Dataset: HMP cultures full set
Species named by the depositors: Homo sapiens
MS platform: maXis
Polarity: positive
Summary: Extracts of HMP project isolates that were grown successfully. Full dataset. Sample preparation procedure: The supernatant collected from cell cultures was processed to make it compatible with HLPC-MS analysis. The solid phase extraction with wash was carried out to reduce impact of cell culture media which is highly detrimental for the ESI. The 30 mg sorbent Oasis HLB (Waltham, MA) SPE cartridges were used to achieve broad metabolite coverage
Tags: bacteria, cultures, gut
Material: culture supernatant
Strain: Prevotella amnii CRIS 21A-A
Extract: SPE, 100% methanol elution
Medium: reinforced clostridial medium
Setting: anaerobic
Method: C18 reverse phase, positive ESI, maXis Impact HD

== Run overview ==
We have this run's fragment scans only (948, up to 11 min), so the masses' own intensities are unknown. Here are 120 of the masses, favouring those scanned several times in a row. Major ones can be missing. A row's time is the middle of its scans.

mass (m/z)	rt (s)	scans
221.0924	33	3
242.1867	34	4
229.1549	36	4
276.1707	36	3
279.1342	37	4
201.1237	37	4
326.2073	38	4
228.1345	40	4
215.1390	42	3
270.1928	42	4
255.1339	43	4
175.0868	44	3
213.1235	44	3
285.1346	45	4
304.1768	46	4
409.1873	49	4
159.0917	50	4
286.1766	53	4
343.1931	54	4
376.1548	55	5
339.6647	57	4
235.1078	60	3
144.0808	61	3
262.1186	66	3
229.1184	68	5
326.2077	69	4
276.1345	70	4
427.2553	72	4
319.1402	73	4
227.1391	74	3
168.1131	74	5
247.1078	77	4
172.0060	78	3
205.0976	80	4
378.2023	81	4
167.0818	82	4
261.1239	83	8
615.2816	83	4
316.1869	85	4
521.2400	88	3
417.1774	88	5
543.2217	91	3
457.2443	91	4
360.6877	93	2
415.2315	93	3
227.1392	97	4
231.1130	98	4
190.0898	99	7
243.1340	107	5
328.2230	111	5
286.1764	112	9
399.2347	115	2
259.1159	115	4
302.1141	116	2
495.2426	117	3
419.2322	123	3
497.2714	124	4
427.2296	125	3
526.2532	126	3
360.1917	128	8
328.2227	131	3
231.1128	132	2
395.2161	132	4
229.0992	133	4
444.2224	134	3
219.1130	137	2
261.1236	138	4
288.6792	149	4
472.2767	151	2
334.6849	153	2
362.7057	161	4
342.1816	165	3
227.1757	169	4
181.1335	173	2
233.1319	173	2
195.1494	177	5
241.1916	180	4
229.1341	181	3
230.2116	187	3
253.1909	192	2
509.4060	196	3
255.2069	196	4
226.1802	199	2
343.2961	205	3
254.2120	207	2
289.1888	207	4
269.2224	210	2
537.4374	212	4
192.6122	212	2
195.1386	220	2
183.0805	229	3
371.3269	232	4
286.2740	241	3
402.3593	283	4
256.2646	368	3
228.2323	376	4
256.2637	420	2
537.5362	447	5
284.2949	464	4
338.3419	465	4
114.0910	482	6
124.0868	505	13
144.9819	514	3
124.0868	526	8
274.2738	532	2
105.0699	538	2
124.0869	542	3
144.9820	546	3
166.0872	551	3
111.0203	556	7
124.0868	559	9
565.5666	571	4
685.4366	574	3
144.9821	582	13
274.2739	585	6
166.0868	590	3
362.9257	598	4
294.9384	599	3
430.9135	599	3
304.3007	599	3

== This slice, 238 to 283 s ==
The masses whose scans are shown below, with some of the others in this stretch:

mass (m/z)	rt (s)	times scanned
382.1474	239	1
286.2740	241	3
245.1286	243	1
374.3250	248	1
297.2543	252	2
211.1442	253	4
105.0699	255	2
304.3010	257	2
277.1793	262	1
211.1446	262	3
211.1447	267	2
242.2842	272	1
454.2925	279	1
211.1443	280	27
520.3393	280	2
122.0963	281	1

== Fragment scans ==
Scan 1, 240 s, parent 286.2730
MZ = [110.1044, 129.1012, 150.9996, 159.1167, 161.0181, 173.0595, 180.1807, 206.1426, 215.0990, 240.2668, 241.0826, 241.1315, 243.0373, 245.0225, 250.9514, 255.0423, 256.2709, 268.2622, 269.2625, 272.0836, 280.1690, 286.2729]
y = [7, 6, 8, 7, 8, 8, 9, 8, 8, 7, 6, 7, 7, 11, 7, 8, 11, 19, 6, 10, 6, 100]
Ion formula probably C17H36NO2+.

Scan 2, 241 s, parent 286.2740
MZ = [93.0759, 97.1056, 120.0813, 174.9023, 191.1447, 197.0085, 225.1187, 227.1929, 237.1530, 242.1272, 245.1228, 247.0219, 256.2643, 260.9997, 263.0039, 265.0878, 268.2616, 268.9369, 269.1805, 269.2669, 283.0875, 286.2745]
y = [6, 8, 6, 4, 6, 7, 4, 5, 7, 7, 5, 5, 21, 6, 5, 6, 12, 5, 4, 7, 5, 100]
The ion is C17H36NO2+.

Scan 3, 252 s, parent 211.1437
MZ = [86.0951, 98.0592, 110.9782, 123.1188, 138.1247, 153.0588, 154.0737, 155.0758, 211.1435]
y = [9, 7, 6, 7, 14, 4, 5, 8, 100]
Likely formula C11H18N2O2 ([M+H]+, ion C11H19N2O2+).

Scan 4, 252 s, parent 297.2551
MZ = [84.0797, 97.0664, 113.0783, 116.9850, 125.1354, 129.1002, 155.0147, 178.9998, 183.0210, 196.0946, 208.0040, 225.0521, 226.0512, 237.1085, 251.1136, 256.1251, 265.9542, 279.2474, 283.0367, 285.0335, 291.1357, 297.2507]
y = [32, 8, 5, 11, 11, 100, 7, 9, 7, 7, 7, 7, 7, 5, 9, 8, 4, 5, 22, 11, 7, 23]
Ion formula probably C17H33N2O2+. This scan alone may not settle the call. Much of the strong signal is not assigned to this ion.

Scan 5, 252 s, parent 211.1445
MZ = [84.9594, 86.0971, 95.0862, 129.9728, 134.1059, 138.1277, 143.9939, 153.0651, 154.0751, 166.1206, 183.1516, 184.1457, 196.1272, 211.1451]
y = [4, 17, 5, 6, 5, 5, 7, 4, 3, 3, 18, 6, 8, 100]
Likely formula C11H18N2O2 ([M+H]+, ion C11H19N2O2+).

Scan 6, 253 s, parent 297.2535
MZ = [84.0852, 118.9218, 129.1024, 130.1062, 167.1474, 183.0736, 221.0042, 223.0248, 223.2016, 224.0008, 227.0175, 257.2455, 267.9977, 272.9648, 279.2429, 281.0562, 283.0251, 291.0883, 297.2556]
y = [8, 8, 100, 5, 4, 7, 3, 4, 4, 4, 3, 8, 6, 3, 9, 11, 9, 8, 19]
Likely formula C17H32N2O2 ([M+H]+, ion C17H33N2O2+). Estimated probability 0.81.
Assigned peaks: m/z 129.1024 C6H13N2O+ | m/z 257.2455 C16H33O2+ loss of CN2 | m/z 279.2429 C17H31N2O+ loss of H2O | m/z 297.2556 C17H33N2O2+ precursor
Ranked candidates: N-[(3S)-2-oxoazepan-3-yl]undecanamide, CCCCCCCCCCC(=O)NC1CCCCNC1=O as [M+H]+: 0.16 | 2-amino-6-(undecanoylamino)hexanoic acid, CCCCCCCCCCC(=O)NCCCCC(N)C(=O)O as [M+H-H2O]+ (in silico): 0.05 | not listed: 0.79

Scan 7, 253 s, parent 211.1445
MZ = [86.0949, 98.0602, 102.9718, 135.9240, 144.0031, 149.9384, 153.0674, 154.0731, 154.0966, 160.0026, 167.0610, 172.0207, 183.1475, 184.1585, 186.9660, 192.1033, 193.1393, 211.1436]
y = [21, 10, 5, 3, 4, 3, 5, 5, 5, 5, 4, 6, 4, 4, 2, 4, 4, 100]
Likely formula C11H18N2O2 ([M+H]+, ion C11H19N2O2+).

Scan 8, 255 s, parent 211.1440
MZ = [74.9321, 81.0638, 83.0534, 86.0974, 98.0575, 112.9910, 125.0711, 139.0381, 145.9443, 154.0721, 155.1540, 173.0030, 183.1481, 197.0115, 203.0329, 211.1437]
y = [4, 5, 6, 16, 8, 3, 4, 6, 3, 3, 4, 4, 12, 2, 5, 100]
The ion is C11H19N2O2+.

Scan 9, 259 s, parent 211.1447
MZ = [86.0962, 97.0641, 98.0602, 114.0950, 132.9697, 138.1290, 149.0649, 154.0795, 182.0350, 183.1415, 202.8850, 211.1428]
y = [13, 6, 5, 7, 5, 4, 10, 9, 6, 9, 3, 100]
Likely formula C11H18N2O2 ([M+H]+, ion C11H19N2O2+).

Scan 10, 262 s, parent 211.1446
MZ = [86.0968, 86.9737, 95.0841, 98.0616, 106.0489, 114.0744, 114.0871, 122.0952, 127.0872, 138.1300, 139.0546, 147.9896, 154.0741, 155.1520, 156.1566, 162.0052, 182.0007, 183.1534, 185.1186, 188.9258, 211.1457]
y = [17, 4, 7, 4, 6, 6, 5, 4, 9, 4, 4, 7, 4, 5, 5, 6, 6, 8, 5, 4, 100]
Tentatively Cyclo(proline-leucine), CC(C)CC1NC(=O)C2CCCN2C1=O or a related isomer (C11H18N2O2, [M+H]+).

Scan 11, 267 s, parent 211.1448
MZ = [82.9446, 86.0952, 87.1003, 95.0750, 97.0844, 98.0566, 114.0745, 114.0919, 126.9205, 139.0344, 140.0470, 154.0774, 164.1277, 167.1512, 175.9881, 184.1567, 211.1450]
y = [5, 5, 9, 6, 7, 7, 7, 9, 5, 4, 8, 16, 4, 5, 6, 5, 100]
Ion formula probably C11H19N2O2+.

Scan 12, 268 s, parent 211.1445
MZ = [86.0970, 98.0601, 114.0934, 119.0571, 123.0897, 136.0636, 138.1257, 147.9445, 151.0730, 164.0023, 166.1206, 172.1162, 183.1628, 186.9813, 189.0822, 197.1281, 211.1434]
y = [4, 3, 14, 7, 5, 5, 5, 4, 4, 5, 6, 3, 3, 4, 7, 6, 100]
Ion formula probably C11H19N2O2+.

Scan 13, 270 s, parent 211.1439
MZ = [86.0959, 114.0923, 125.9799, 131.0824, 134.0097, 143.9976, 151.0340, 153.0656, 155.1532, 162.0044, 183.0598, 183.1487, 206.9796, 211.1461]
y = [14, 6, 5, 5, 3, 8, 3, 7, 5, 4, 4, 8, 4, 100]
Mass differences fit CO to 183.1487. Small ions: 155.1532 C9H19N2+, 114.0923 C6H12NO+, 86.0959 C5H12N+. No formula scored well. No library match.

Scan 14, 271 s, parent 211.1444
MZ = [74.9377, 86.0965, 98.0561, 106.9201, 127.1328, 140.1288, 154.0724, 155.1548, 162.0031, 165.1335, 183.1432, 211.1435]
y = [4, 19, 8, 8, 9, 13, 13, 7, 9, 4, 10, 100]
Likely formula C11H18N2O2 ([M+H]+, ion C11H19N2O2+).

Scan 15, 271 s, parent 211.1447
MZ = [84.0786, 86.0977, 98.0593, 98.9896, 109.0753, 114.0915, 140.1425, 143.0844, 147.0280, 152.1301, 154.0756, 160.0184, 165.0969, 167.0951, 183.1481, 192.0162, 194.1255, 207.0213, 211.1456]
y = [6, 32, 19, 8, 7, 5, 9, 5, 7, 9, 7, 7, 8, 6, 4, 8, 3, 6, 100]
Likely formula C11H18N2O2 ([M+H]+, ion C11H19N2O2+).

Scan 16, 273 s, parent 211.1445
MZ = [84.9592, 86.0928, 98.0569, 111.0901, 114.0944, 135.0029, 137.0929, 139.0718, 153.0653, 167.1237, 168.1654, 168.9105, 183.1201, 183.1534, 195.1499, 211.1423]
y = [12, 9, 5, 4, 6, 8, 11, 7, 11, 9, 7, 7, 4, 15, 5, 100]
Ion formula probably C11H19N2O2+.

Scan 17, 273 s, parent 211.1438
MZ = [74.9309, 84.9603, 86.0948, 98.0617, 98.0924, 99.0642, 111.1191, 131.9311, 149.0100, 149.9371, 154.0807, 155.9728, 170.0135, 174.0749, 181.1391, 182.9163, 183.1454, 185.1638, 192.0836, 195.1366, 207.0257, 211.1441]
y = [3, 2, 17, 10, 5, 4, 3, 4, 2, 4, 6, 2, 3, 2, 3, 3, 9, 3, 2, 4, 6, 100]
Likely formula C11H18N2O2 ([M+H]+, ion C11H19N2O2+).

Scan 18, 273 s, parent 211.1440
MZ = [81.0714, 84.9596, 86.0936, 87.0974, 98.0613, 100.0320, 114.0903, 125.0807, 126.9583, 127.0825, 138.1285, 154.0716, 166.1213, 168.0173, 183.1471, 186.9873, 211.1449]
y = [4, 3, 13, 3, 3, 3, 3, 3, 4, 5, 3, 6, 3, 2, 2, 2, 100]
The ion is C11H19N2O2+.

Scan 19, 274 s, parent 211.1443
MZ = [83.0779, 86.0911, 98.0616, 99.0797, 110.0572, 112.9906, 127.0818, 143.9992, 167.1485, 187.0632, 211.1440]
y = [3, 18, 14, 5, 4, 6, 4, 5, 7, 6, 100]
Likely formula C11H18N2O2 ([M+H]+, ion C11H19N2O2+).

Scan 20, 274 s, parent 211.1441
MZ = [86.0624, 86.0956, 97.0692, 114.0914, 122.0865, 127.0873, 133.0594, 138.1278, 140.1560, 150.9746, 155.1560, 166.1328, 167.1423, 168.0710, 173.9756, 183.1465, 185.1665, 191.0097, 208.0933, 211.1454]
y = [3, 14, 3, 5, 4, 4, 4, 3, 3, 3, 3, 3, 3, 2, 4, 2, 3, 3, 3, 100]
Likely formula C11H18N2O2 ([M+H]+, ion C11H19N2O2+).

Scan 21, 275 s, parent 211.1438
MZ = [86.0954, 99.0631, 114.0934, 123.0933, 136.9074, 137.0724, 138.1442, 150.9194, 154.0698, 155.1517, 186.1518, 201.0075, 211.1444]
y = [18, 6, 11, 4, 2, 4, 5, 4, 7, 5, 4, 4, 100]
Likely formula C11H18N2O2 ([M+H]+, ion C11H19N2O2+).

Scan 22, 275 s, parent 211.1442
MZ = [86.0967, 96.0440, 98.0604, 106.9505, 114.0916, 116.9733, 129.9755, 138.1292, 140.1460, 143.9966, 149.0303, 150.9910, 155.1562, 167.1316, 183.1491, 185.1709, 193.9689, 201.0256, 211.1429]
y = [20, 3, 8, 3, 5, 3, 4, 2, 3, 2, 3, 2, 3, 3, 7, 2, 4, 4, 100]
Tentatively Cyclo(proline-leucine), CC(C)CC1NC(=O)C2CCCN2C1=O or a related isomer (C11H18N2O2, [M+H]+). Estimated probability 0.65. Likely class: Carboxylic acids and derivatives.
Assigned peaks: m/z 86.0967 C5H12N+ | m/z 96.0440 C5H6NO+ | m/z 98.0604 C5H8NO+ | m/z 114.0916 C6H12NO+ loss of C5H7NO | m/z 183.1491 C10H19N2O+ loss of CO | m/z 211.1429 C11H19N2O2+ precursor
Ranked candidates for C11H18N2O2 [M+H]+: Cyclo(proline-leucine), CC(C)CC1NC(=O)C2CCCN2C1=O: 0.43 | CCCCC1NC(=O)C2CCCN2C1=O: 0.11 | not listed: 0.46

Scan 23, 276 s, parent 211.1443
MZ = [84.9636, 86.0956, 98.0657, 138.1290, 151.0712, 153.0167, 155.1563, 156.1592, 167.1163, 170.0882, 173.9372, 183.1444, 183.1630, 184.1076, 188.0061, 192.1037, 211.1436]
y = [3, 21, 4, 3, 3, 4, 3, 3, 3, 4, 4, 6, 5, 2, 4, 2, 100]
Likely formula C11H18N2O2 ([M+H]+, ion C11H19N2O2+).

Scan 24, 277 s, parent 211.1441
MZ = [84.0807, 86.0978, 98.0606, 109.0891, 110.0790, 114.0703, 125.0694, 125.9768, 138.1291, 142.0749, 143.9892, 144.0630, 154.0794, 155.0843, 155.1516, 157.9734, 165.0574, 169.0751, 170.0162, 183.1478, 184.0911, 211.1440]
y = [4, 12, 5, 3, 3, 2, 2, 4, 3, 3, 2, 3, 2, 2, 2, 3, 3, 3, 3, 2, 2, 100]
Likely formula C11H18N2O2 ([M+H]+, ion C11H19N2O2+).

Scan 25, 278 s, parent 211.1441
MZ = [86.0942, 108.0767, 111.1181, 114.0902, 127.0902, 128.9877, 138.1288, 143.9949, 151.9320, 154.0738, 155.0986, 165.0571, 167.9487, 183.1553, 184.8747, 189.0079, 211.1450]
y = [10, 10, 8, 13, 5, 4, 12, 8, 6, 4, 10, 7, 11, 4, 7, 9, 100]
Tentatively Cyclo(proline-leucine), CC(C)CC1NC(=O)C2CCCN2C1=O or a related isomer (C11H18N2O2, [M+H]+).

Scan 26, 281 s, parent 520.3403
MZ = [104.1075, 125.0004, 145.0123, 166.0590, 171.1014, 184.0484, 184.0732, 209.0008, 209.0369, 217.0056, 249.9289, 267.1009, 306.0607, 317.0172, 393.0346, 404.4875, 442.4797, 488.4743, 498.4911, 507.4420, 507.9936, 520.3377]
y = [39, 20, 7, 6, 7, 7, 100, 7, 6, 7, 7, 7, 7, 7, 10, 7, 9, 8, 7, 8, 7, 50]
Lipid: LPC 18:2 (C26H50NO7P, [M+H]+).
Assigned peaks: m/z 104.1075 C5H14NO+ | m/z 125.0004 C2H6O4P+ | m/z 171.1014 C9H15O3+ | m/z 184.0732 C5H15NO4P+ | m/z 209.0008 C9H6O4P+ | m/z 520.3377 C26H51NO7P+ precursor

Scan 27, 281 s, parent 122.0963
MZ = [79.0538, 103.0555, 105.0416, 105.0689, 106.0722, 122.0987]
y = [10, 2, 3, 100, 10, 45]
The ion is C8H12N+. Estimated probability 1.00. Likely class: Benzene and substituted derivatives.
Assigned peaks: m/z 79.0538 C6H7+ loss of C2H5N | m/z 105.0689 C8H9+ loss of NH3

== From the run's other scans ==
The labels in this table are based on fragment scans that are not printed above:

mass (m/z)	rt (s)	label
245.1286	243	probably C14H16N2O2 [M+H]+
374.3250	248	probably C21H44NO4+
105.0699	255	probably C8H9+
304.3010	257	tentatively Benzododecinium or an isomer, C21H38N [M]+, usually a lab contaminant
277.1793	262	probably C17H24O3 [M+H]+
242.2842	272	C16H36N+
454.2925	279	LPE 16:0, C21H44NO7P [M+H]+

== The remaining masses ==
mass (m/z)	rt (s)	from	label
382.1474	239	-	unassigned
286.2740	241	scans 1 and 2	tentatively C17H36NO2+
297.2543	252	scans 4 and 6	probably C17H32N2O2 [M+H]+
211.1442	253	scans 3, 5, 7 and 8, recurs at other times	probably C11H18N2O2 [M+H]+ (perhaps background, or a peak's tail)
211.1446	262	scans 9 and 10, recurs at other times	tentatively Cyclo(proline-leucine) or an isomer, C11H18N2O2 [M+H]+ (perhaps background, or a peak's tail)
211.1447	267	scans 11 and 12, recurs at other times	tentatively C11H19N2O2+ (perhaps background, or a peak's tail)
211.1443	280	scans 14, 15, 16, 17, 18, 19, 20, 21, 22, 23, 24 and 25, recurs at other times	tentatively Cyclo(proline-leucine) or an isomer, C11H18N2O2 [M+H]+ (perhaps background, or a peak's tail)
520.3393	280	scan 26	LPC 18:2, C26H50NO7P [M+H]+
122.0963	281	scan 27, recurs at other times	C8H12N+ (perhaps background, or a peak's tail)